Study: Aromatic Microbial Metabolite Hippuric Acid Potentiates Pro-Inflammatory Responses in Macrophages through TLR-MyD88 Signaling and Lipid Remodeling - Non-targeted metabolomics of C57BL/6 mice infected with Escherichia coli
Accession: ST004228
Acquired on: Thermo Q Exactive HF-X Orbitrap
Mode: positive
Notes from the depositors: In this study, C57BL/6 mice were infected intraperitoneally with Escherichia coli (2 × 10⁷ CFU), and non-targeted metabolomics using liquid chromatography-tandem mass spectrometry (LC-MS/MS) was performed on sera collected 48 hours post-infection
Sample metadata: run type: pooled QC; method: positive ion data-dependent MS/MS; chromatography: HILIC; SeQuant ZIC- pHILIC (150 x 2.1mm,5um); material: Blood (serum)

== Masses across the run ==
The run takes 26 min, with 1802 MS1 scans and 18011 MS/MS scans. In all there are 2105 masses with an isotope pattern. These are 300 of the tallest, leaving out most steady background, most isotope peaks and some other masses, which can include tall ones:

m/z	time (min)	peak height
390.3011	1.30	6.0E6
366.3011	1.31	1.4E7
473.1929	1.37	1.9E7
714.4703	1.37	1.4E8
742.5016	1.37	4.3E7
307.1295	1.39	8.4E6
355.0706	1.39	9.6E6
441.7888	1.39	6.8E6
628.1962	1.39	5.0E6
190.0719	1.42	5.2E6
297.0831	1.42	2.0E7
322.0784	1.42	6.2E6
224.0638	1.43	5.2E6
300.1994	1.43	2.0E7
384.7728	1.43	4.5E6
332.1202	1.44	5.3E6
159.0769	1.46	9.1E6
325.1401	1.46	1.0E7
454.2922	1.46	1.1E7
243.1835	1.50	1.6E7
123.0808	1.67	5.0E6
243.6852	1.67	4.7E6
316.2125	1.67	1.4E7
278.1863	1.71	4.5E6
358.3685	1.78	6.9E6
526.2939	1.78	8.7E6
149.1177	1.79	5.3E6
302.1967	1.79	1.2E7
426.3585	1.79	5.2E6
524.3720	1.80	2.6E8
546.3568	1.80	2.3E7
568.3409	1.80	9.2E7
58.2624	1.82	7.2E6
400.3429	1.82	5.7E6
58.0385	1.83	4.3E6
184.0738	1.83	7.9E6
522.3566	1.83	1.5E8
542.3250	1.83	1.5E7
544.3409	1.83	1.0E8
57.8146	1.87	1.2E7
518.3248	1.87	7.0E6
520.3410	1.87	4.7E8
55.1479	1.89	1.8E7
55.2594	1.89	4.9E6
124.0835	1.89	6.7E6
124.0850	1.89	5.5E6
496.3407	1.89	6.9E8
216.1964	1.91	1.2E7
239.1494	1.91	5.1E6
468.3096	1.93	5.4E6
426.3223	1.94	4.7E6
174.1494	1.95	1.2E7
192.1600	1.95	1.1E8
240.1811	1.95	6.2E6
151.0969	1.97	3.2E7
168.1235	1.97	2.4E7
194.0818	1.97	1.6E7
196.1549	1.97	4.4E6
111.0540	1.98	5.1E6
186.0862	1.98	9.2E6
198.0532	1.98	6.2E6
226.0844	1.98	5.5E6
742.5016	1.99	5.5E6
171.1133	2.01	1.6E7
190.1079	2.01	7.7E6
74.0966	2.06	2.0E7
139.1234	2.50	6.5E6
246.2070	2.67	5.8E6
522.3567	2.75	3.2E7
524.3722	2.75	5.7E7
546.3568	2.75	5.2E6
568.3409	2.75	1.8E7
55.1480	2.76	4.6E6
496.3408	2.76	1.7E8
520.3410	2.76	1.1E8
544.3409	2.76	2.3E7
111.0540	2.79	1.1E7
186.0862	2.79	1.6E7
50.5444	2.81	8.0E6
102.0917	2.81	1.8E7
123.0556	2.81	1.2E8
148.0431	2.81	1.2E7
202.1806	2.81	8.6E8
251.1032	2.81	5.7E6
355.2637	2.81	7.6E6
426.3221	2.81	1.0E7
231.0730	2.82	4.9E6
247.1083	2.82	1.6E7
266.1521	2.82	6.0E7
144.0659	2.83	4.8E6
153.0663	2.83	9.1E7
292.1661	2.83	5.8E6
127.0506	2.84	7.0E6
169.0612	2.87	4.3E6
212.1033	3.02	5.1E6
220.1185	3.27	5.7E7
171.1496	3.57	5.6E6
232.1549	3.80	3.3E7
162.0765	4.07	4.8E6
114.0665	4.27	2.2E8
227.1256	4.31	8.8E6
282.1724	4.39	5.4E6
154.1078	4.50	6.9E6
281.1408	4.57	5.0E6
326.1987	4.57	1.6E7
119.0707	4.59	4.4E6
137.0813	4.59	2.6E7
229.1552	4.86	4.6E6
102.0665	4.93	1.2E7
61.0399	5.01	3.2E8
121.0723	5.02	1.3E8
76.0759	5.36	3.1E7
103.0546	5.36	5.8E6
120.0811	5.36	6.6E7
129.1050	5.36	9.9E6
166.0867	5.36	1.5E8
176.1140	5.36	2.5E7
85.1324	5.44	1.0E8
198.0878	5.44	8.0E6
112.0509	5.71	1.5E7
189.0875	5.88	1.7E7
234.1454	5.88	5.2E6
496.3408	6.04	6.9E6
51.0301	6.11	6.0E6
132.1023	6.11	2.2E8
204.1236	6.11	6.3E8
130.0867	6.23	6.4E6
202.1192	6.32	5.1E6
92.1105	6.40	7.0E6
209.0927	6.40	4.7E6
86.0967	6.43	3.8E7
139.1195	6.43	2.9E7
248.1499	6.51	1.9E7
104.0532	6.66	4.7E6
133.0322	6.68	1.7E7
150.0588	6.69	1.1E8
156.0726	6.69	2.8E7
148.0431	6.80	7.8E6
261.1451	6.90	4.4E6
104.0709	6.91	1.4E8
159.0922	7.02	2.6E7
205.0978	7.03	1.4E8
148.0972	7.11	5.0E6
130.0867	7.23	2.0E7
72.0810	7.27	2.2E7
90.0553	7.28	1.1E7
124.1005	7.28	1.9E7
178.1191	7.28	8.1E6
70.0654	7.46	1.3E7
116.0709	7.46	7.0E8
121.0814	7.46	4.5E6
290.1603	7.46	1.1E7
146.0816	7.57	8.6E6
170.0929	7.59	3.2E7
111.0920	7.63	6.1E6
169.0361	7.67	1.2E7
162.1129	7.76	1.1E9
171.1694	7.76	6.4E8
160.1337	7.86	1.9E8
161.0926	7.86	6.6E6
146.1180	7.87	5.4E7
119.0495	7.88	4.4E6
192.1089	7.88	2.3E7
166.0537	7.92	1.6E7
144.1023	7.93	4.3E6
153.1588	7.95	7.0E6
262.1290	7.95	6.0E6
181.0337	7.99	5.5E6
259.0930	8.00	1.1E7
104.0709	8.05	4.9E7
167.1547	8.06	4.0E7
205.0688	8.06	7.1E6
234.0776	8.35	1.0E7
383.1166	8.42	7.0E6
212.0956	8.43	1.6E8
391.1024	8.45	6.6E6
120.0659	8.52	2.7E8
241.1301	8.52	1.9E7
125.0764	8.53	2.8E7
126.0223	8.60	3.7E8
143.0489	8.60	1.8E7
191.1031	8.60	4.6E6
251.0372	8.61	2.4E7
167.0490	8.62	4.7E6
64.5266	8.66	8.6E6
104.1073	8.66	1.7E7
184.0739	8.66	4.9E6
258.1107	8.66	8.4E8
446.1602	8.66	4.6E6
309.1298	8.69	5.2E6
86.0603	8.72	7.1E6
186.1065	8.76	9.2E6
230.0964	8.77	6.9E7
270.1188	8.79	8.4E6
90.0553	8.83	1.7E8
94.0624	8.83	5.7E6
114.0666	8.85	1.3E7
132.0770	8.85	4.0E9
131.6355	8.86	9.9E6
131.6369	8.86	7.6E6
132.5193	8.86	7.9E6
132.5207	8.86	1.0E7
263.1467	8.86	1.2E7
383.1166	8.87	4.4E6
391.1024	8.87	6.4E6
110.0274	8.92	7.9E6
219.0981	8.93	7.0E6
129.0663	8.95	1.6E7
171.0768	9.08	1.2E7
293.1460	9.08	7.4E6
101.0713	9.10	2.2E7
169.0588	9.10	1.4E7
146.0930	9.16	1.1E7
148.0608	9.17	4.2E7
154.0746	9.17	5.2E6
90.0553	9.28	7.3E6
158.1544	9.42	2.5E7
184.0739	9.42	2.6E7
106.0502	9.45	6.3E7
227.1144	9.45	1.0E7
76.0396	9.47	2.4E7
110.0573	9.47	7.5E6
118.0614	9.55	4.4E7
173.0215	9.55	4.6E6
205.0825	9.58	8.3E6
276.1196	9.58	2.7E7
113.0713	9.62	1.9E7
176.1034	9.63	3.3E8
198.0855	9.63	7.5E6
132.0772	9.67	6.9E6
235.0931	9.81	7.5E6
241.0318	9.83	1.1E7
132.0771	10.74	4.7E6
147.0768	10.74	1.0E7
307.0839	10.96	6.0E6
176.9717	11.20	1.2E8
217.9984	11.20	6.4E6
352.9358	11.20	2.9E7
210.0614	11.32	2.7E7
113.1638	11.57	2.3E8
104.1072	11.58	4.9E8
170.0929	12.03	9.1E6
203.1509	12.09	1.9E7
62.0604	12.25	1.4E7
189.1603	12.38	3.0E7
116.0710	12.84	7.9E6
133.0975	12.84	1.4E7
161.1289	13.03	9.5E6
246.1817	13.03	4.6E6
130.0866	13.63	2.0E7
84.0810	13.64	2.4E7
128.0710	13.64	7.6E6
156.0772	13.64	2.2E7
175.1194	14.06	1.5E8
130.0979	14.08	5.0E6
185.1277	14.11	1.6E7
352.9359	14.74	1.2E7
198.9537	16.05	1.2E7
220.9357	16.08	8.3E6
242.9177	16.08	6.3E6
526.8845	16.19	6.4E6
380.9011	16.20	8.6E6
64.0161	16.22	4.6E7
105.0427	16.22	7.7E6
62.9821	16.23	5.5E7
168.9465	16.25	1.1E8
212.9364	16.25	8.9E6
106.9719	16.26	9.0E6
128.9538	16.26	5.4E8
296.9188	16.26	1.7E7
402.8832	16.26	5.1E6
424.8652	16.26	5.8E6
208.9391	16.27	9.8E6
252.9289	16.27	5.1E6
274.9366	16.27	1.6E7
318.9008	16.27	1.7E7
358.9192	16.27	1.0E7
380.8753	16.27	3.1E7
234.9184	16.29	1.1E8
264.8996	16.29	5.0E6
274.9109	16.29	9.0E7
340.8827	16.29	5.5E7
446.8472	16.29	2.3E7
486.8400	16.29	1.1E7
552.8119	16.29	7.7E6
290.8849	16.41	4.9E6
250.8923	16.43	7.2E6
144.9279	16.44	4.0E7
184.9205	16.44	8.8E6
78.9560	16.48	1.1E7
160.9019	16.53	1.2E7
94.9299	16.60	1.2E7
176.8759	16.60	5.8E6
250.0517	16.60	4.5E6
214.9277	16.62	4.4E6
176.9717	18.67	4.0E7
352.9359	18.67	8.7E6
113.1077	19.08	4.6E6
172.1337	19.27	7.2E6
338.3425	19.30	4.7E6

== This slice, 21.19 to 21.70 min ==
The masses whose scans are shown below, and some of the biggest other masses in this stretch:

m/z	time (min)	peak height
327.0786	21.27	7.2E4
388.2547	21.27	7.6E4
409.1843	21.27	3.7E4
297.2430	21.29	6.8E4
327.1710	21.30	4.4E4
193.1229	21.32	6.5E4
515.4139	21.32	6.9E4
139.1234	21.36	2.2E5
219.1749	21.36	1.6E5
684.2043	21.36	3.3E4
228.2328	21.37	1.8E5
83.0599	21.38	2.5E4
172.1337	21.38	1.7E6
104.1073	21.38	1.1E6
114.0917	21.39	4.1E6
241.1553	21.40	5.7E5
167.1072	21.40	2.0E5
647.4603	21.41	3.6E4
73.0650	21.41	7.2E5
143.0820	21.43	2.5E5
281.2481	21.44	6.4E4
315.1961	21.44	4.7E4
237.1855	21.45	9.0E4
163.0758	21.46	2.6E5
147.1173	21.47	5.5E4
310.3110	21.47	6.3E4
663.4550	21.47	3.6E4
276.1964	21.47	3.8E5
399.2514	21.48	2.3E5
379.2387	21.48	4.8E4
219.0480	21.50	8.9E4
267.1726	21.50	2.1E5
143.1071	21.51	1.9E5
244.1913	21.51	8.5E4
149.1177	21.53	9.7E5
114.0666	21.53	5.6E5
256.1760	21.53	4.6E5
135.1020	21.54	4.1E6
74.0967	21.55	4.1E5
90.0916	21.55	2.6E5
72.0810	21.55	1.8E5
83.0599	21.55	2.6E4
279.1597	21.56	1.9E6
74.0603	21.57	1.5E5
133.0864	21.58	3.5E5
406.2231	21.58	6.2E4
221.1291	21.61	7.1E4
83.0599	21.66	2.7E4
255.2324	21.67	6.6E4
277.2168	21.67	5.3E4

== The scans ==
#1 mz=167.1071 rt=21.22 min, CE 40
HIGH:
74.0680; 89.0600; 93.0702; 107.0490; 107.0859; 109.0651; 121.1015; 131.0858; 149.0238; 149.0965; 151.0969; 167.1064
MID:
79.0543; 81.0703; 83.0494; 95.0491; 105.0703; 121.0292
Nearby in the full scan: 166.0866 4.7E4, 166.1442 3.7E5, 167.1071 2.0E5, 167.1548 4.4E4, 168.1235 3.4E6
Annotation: Likely formula C10H14O2 ([M+H]+, ion C10H15O2+). Estimated probability 0.86.
Peak assignments: 167.1064: C10H15O2+ precursor; 149.0965: C10H13O+ (H2O lost); 131.0858: C10H11+ (2 H2O lost); 121.1015: C9H13+ (CH2O2 lost); 109.0651: C7H9O+ (C3H6O lost); 107.0859: C8H11+ (C2H4O2 lost); 107.0490: C7H7O+ (C3H8O lost); 105.0703: C8H9+ (C2H6O2 lost); 95.0491: C6H7O+ (C4H8O lost); 93.0702: C7H9+ (C3H6O2 lost); 83.0494: C5H7O+ (C5H8O lost); 81.0703: C6H9+ (C4H6O2 lost); 79.0543: C6H7+ (C4H8O2 lost)

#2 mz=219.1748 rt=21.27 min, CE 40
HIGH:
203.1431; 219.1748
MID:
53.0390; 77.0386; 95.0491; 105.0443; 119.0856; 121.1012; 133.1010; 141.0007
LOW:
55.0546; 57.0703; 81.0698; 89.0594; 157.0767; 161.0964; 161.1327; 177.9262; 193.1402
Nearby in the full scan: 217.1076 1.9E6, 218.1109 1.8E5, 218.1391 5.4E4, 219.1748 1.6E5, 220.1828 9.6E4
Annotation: Composition C15H23O+; not identified further. Estimated probability 1.00.
Peak assignments: 219.1748: C15H23O+ precursor; 203.1431: C14H19O+ (CH4 lost); 161.1327: C12H17+ (C3H6O lost); 161.0964: C11H13O+ (C4H10 lost); 133.1010: C10H13+ (C5H10O lost); 121.1012: C9H13+ (C6H10O lost); 119.0856: C9H11+ (C6H12O lost); 95.0491: C6H7O+ (C9H16 lost); 81.0698: C6H9+ (C9H14O lost); 77.0386: C6H5+ (C9H18O lost); 57.0703: C4H9+ (C11H14O lost); 55.0546: C4H7+ (C11H16O lost); 53.0390: C4H5+ (C11H18O lost)
Chance of each structure: 3,5-Di-tert-butyl-4-hydroxybenzyl alcohol, CC(C)(C)c1cc(CO)cc(C(C)(C)C)c1O as [M+H-H2O]+, p=0.19; Muurolladie-3-One, CC1=CC2C(CC1=O)C(C)=CCC2C(C)C as [M+H]+, p=0.04; something else, p=0.77

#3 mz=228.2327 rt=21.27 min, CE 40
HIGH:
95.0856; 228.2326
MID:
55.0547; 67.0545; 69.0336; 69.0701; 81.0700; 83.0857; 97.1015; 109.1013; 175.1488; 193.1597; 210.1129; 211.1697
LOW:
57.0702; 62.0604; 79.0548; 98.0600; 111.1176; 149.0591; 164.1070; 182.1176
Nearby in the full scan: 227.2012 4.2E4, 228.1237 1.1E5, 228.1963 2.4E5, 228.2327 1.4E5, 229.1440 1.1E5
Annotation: Likely formula C14H29NO ([M+H]+, ion C14H30NO+). Estimated probability 0.91.
Peak assignments: 228.2326: C14H30NO+ precursor; 111.1176: C8H15+ (C6H15NO lost); 109.1013: C8H13+; 97.1015: C7H13+ (C7H17NO lost); 95.0856: C7H11+; 83.0857: C6H11+ (C8H19NO lost); 81.0700: C6H9+; 79.0548: C6H7+; 69.0701: C5H9+ (C9H21NO lost); 69.0336: C4H5O+; 67.0545: C5H7+; 62.0604: C2H8NO+ (C12H22 lost); 57.0702: C4H9+ (C10H21NO lost); 55.0547: C4H7+ (C10H23NO lost)
Chance of each structure for C14H29NO [M+H]+: 2-aminotetradec-3-en-1-ol, CCCCCCCCCCC=CC(N)CO, p=0.13; something else, p=0.87

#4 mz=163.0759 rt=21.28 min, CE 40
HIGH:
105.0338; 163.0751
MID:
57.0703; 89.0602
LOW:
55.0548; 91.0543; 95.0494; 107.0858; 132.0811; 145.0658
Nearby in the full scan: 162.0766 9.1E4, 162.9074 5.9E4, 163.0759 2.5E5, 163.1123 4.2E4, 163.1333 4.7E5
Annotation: Composition C10H11O2+; not identified further. Estimated probability 1.00.
Peak assignments: 163.0751: C10H11O2+ precursor; 145.0658: C10H9O+ (H2O lost); 105.0338: C7H5O+ (C3H6O lost)
Chance of each structure for C10H10O2 [M+H]+: Benzoylacetone, CC(=O)CC(=O)c1ccccc1, p=0.48; Allyl benzoate, C=CCOC(=O)c1ccccc1, p=0.10; something else, p=0.42

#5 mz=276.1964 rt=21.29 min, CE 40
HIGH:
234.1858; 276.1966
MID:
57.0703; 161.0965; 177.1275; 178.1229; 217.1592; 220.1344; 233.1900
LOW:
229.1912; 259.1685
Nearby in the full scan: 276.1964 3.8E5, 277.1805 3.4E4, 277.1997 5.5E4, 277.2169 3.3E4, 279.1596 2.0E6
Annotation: Composition C17H26NO2+; not identified further. Estimated probability 0.93.
Peak assignments: 276.1966: C17H26NO2+ precursor; 234.1858: C15H24NO+ (C2H2O lost); 233.1900: C16H25O+ (HNCO lost); 220.1344: C13H18NO2+ (C4H8 lost); 217.1592: C15H21O+ (C2H5NO lost); 178.1229: C11H16NO+ (C6H10O lost); 177.1275: C12H17O+ (C5H9NO lost); 161.0965: C11H13O+ (C6H13NO lost); 57.0703: C4H9+
Chance of each structure for C17H25NO2 [M+H]+: CC(C)(C)c1cc(C2CC(=O)N2)cc(C(C)(C)C)c1O (in silico), p=0.10; 3-(3,5-ditert-butyl-2-hydroxyphenyl)prop-2-enamide, CC(C)(C)c1cc(C=CC(N)=O)c(O)c(C(C)(C)C)c1, p=0.03; something else, p=0.87

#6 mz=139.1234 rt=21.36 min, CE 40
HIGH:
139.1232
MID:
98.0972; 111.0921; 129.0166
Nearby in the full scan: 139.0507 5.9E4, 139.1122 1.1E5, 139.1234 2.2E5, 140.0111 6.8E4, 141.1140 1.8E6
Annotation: Composition C8H15N2+; not identified further. Estimated probability 0.98.
Peak assignments: 139.1232: C8H15N2+ precursor; 111.0921: C6H11N2+ (C2H4 lost); 98.0972: C6H12N+ (C2H3N lost)

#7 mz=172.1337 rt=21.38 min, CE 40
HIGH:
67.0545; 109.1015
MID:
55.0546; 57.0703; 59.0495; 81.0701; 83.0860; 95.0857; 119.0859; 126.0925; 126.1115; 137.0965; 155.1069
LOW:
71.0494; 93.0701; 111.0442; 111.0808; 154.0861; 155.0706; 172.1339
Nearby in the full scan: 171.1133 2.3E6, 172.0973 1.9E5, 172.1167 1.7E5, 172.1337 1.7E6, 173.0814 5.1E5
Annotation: Composition C9H18NO2+; not identified further. Estimated probability 1.00.
Peak assignments: 172.1339: C9H18NO2+ precursor; 155.1069: C9H15O2+ (NH3 lost); 137.0965: C9H13O+ (H2O + NH3 lost); 119.0859: C9H11+ (2 H2O + NH3 lost); 109.1015: C8H13+ (CH5NO2 lost); 95.0857: C7H11+ (C2H7NO2 lost); 83.0860: C6H11+ (C3H7NO2 lost); 81.0701: C6H9+ (C3H9NO2 lost); 71.0494: C4H7O+ (C5H11NO lost); 67.0545: C5H7+ (C4H11NO2 lost); 59.0495: C3H7O+ (C6H11NO lost); 57.0703: C4H9+ (C5H9NO2 lost); 55.0546: C4H7+ (C5H11NO2 lost)

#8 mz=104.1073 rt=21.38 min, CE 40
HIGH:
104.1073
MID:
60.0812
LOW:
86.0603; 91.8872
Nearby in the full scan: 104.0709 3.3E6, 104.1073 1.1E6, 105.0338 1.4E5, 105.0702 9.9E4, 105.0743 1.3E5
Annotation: Composition C5H14NO+; not identified further. Estimated probability 1.00.
Peak assignments: 104.1073: C5H14NO+ precursor; 60.0812: C3H10N+ (C2H4O lost)

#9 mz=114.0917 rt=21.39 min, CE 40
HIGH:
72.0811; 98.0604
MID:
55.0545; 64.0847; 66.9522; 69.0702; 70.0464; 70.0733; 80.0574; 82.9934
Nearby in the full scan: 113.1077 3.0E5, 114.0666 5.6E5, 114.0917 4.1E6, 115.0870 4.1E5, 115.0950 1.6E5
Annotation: Likely formula C6H11NO ([M+H]+, ion C6H12NO+). Estimated probability 0.97.
Peak assignments: 98.0604: C5H8NO+ (CH4 lost); 72.0811: C4H10N+ (C2H2O lost); 69.0702: C5H9+ (CH3NO lost); 55.0545: C4H7+ (C2H5NO lost)
Chance of each structure: Caprolactam, OC1=NCCCCC1 as [M+H]+, p=0.28; beta-Homovaline, CC(C)C(N)CC(=O)O as [M+H-H2O]+, p=0.07; something else, p=0.65

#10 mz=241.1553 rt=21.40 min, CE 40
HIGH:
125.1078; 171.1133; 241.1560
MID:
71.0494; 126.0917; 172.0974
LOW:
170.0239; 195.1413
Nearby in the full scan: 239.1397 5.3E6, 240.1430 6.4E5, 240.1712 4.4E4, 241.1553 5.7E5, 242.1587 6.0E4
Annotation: Composition C12H21N2O3+; not identified further. Estimated probability 0.91. Likely class: Carboxylic acids and derivatives.
Peak assignments: 241.1560: C12H21N2O3+ precursor; 172.0974: C8H14NO3+ (C4H7N lost); 171.1133: C8H15N2O2+ (C4H6O lost); 126.0917: C7H12NO+ (C5H9NO2 lost); 125.1078: C7H13N2+ (C5H8O3 lost); 71.0494: C4H7O+ (C8H14N2O2 lost)

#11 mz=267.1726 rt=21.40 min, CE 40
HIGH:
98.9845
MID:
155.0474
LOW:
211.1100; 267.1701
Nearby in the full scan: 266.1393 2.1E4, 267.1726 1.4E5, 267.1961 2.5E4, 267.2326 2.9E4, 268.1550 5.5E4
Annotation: [M+H]+ of C12H27O4P: Tributyl phosphate, CCCCOP(=O)(OCCCC)OCCCC. Estimated probability 0.92.
Peak assignments: 267.1701: C12H28O4P+ precursor; 211.1100: C8H20O4P+ (*OP(=O)(OCCCC)OCCCC); 155.0474: C4H12O4P+ (C8H16 lost); 98.9845: H4O4P+ (C12H24 lost)
Chance of each structure for C12H27O4P [M+H]+: Tributyl phosphate, CCCCOP(=O)(OCCCC)OCCCC, p=0.92; something else, p=0.08

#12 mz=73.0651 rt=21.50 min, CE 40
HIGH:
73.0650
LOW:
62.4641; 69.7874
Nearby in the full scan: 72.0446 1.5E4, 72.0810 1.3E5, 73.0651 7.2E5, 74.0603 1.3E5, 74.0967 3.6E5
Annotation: Composition C4H9O+; not identified further. This scan alone may not settle the call.

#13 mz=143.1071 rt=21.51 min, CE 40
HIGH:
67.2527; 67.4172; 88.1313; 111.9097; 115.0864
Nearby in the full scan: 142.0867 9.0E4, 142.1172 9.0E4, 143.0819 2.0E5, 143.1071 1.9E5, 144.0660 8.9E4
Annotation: Composition C8H15O2+; not identified further. This scan alone may not settle the call. The spectrum may be mixed.

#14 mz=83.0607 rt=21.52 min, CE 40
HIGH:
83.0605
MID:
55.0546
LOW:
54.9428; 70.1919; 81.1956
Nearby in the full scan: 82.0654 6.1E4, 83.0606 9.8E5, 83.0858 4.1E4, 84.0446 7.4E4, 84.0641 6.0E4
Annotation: Composition C4H7N2+; not identified further. This scan alone may not settle the call.

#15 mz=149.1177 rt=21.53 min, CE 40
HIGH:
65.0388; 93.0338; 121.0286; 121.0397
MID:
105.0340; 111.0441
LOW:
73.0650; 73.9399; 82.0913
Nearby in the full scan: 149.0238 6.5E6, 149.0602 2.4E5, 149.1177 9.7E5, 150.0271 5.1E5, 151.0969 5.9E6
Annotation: Tentative composition C7H17O3+. The spectrum may be mixed.

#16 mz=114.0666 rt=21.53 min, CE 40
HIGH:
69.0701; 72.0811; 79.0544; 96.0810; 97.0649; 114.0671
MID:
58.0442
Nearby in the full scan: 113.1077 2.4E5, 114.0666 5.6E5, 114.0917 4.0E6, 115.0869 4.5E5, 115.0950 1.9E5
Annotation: Composition C4H8N3O+; not identified further. This scan alone may not settle the call. The spectrum may be mixed.

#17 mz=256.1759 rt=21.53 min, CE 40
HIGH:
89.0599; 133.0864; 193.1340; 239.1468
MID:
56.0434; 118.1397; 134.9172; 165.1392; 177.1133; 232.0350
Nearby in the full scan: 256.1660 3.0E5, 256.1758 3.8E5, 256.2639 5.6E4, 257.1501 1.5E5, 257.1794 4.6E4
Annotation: Tentative composition C10H26NO6+. This spectrum alone may not be enough to confirm it. The spectrum may be mixed.

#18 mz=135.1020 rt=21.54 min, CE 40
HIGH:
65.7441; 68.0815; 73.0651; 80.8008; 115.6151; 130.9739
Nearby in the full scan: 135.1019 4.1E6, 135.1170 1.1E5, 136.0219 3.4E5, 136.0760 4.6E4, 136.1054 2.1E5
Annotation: Likely formula C6H14O3 ([M+H]+, ion C6H15O3+). Much of the strong signal is not assigned to this ion.

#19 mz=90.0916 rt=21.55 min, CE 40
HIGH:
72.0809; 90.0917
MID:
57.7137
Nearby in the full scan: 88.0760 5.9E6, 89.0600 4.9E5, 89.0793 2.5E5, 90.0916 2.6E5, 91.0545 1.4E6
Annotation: Likely Dimethylethanolamine, CN(C)CCO (C4H11NO, [M+H]+). Estimated probability 0.72. Likely class: Organonitrogen compounds. This scan alone may not settle the call.
Peak assignments: 90.0917: C4H12NO+ precursor; 72.0809: C4H10N+ (H2O lost)
Chance of each structure for C4H11NO [M+H]+: Dimethylethanolamine, CN(C)CCO, p=0.72; something else, p=0.28

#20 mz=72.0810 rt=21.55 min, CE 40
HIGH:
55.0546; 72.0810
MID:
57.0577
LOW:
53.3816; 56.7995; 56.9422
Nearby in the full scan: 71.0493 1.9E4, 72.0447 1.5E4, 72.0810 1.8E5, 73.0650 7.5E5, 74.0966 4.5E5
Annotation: Likely formula C4H9N ([M+H]+, ion C4H10N+). Estimated probability 0.83.
Peak assignments: 72.0810: C4H10N+ precursor; 55.0546: C4H7+ (NH3 lost)
Chance of each structure for C4H9N [M+H]+: Pyrrolidine, C1CCNC1, p=0.16; something else, p=0.84

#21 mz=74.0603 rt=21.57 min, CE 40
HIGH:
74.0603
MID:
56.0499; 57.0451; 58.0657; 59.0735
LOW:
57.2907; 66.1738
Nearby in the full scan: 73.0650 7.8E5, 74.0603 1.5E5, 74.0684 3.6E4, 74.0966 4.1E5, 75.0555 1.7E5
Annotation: Likely formula C3H7NO ([M+H]+, ion C3H8NO+). The spectrum may be mixed.

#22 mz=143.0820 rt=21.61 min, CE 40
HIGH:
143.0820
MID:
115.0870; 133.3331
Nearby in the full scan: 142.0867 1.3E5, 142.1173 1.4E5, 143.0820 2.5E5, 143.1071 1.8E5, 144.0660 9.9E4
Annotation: Composition C6H11N2O2+; not identified further. This scan alone may not settle the call. Estimated probability 0.92. The spectrum may be mixed.
Peak assignments: 143.0820: C6H11N2O2+ precursor; 115.0870: C5H11N2O+ (CO lost)
Chance of each structure for C6H10N2O2 [M+H]+: Cyclo(-Ala-Ala), CC1NC(=O)C(C)NC1=O, p=0.11; 1-methyl-3-(methylamino)pyrrole-2,5-diol, CNc1cc(O)n(C)c1O, p=0.05; 3-ethyl-2-oxoimidazolidine-1-carbaldehyde, CCN1CCN(C=O)C1=O, p=0.03; something else, p=0.81

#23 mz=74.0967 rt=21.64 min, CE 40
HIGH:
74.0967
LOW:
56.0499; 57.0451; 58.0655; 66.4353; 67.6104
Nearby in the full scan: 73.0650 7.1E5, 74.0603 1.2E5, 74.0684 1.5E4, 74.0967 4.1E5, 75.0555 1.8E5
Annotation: Likely formula C4H11N ([M+H]+, ion C4H12N+).

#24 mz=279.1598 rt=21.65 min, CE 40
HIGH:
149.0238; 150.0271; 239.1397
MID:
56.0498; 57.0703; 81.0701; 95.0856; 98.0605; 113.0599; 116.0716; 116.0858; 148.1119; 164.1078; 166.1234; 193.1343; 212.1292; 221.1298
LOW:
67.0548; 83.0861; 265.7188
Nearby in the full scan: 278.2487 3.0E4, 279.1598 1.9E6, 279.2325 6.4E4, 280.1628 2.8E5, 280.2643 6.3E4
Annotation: Likely formula C16H22O4 ([M+H]+, ion C16H23O4+). Much of the strong signal is not assigned to this ion.

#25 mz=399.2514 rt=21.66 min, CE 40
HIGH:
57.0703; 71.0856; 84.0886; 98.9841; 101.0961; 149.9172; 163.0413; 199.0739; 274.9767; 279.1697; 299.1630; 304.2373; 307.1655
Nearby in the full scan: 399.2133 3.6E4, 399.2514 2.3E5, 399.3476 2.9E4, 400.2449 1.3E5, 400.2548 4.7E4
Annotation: Tri(butoxyethyl)phosphate, CCCCOCCOP(=O)(OCCOCCCC)OCCOCCCC or a close isomer (C18H39O7P, [M+H]+). Estimated probability 0.99. Likely class: Organic phosphoric acids and derivatives.
Peak assignments: 299.1630: C12H28O6P+ (C6H12O lost); 199.0739: C6H16O5P+; 101.0961: C6H13O+; 98.9841: H4O4P+; 71.0856: C5H11+; 57.0703: C4H9+
Chance of each structure for C18H39O7P [M+H]+: Tri(butoxyethyl)phosphate, CCCCOCCOP(=O)(OCCOCCCC)OCCOCCCC, p=0.47; tris[1-(2-methylpropoxy)ethyl] phosphate, CC(C)COC(C)OP(=O)(OC(C)OCC(C)C)OC(C)OCC(C)C, p=0.04; something else, p=0.49

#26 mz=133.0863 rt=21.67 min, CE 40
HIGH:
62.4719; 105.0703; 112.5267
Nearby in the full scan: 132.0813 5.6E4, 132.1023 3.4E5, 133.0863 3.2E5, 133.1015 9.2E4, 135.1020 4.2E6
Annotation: Tentative composition C6H13O3+. This scan alone may not settle the call. Much of the strong signal is not assigned to this ion.

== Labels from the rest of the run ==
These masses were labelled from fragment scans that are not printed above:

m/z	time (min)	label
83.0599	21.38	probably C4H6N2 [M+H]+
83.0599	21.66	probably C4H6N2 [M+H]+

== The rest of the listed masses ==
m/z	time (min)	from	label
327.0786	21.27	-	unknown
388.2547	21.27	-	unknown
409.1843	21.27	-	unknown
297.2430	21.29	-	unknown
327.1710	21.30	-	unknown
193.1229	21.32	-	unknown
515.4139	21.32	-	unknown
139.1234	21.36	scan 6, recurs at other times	C8H15N2+ (perhaps background, or a peak's tail)
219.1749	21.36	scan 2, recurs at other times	C15H23O+ (perhaps background, or a peak's tail)
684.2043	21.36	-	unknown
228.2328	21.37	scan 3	probably C14H29NO [M+H]+
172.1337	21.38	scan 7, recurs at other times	C9H18NO2+ (perhaps background, or a peak's tail)
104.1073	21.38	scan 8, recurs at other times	C5H14NO+ (perhaps background, or a peak's tail)
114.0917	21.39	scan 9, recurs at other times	probably C6H11NO [M+H]+ (perhaps background, or a peak's tail)
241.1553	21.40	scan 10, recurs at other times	C12H21N2O3+ (perhaps background, or a peak's tail)
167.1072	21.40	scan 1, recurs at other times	probably C10H14O2 [M+H]+ (perhaps background, or a peak's tail)
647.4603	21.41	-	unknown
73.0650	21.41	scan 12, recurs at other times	probably C4H9O+ (perhaps background, or a peak's tail)
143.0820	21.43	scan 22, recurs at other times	probably C6H11N2O2+ (the spectrum may be mixed) (perhaps background, or a peak's tail)
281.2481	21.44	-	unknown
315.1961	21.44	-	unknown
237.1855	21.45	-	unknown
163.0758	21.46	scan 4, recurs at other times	C10H11O2+ (perhaps background, or a peak's tail)
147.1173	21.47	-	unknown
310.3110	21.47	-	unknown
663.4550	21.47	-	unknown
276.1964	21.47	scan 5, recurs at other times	C17H26NO2+ (perhaps background, or a peak's tail)
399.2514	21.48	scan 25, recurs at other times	Tri(butoxyethyl)phosphate or an isomer, C18H39O7P [M+H]+, usually a lab contaminant (perhaps background, or a peak's tail)
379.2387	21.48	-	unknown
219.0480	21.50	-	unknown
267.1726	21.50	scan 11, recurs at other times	Tributyl phosphate, C12H27O4P [M+H]+, usually a lab contaminant (perhaps background, or a peak's tail)
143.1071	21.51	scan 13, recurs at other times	probably C8H15O2+ (the spectrum may be mixed) (perhaps background, or a peak's tail)
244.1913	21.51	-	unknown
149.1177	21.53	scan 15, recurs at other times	tentatively C7H17O3+ (the spectrum may be mixed) (perhaps background, or a peak's tail)
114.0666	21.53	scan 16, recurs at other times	probably C4H8N3O+ (the spectrum may be mixed) (perhaps background, or a peak's tail)
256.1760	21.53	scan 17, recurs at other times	tentatively C10H26NO6+ (the spectrum may be mixed) (perhaps background, or a peak's tail)
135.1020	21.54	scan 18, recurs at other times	probably C6H14O3 [M+H]+ (the spectrum may be mixed) (perhaps background, or a peak's tail)
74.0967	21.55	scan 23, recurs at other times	probably C4H11N [M+H]+ (perhaps background, or a peak's tail)
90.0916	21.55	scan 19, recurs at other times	likely Dimethylethanolamine, C4H11NO [M+H]+ (perhaps background, or a peak's tail)
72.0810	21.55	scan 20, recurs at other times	probably C4H9N [M+H]+ (perhaps background, or a peak's tail)
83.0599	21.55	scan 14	probably C4H7N2+
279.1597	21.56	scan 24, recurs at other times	probably C16H22O4 [M+H]+ (the spectrum may be mixed) (perhaps background, or a peak's tail)
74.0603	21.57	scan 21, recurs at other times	probably C3H7NO [M+H]+ (the spectrum may be mixed) (perhaps background, or a peak's tail)
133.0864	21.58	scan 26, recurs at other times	tentatively C6H13O3+ (the spectrum may be mixed) (perhaps background, or a peak's tail)
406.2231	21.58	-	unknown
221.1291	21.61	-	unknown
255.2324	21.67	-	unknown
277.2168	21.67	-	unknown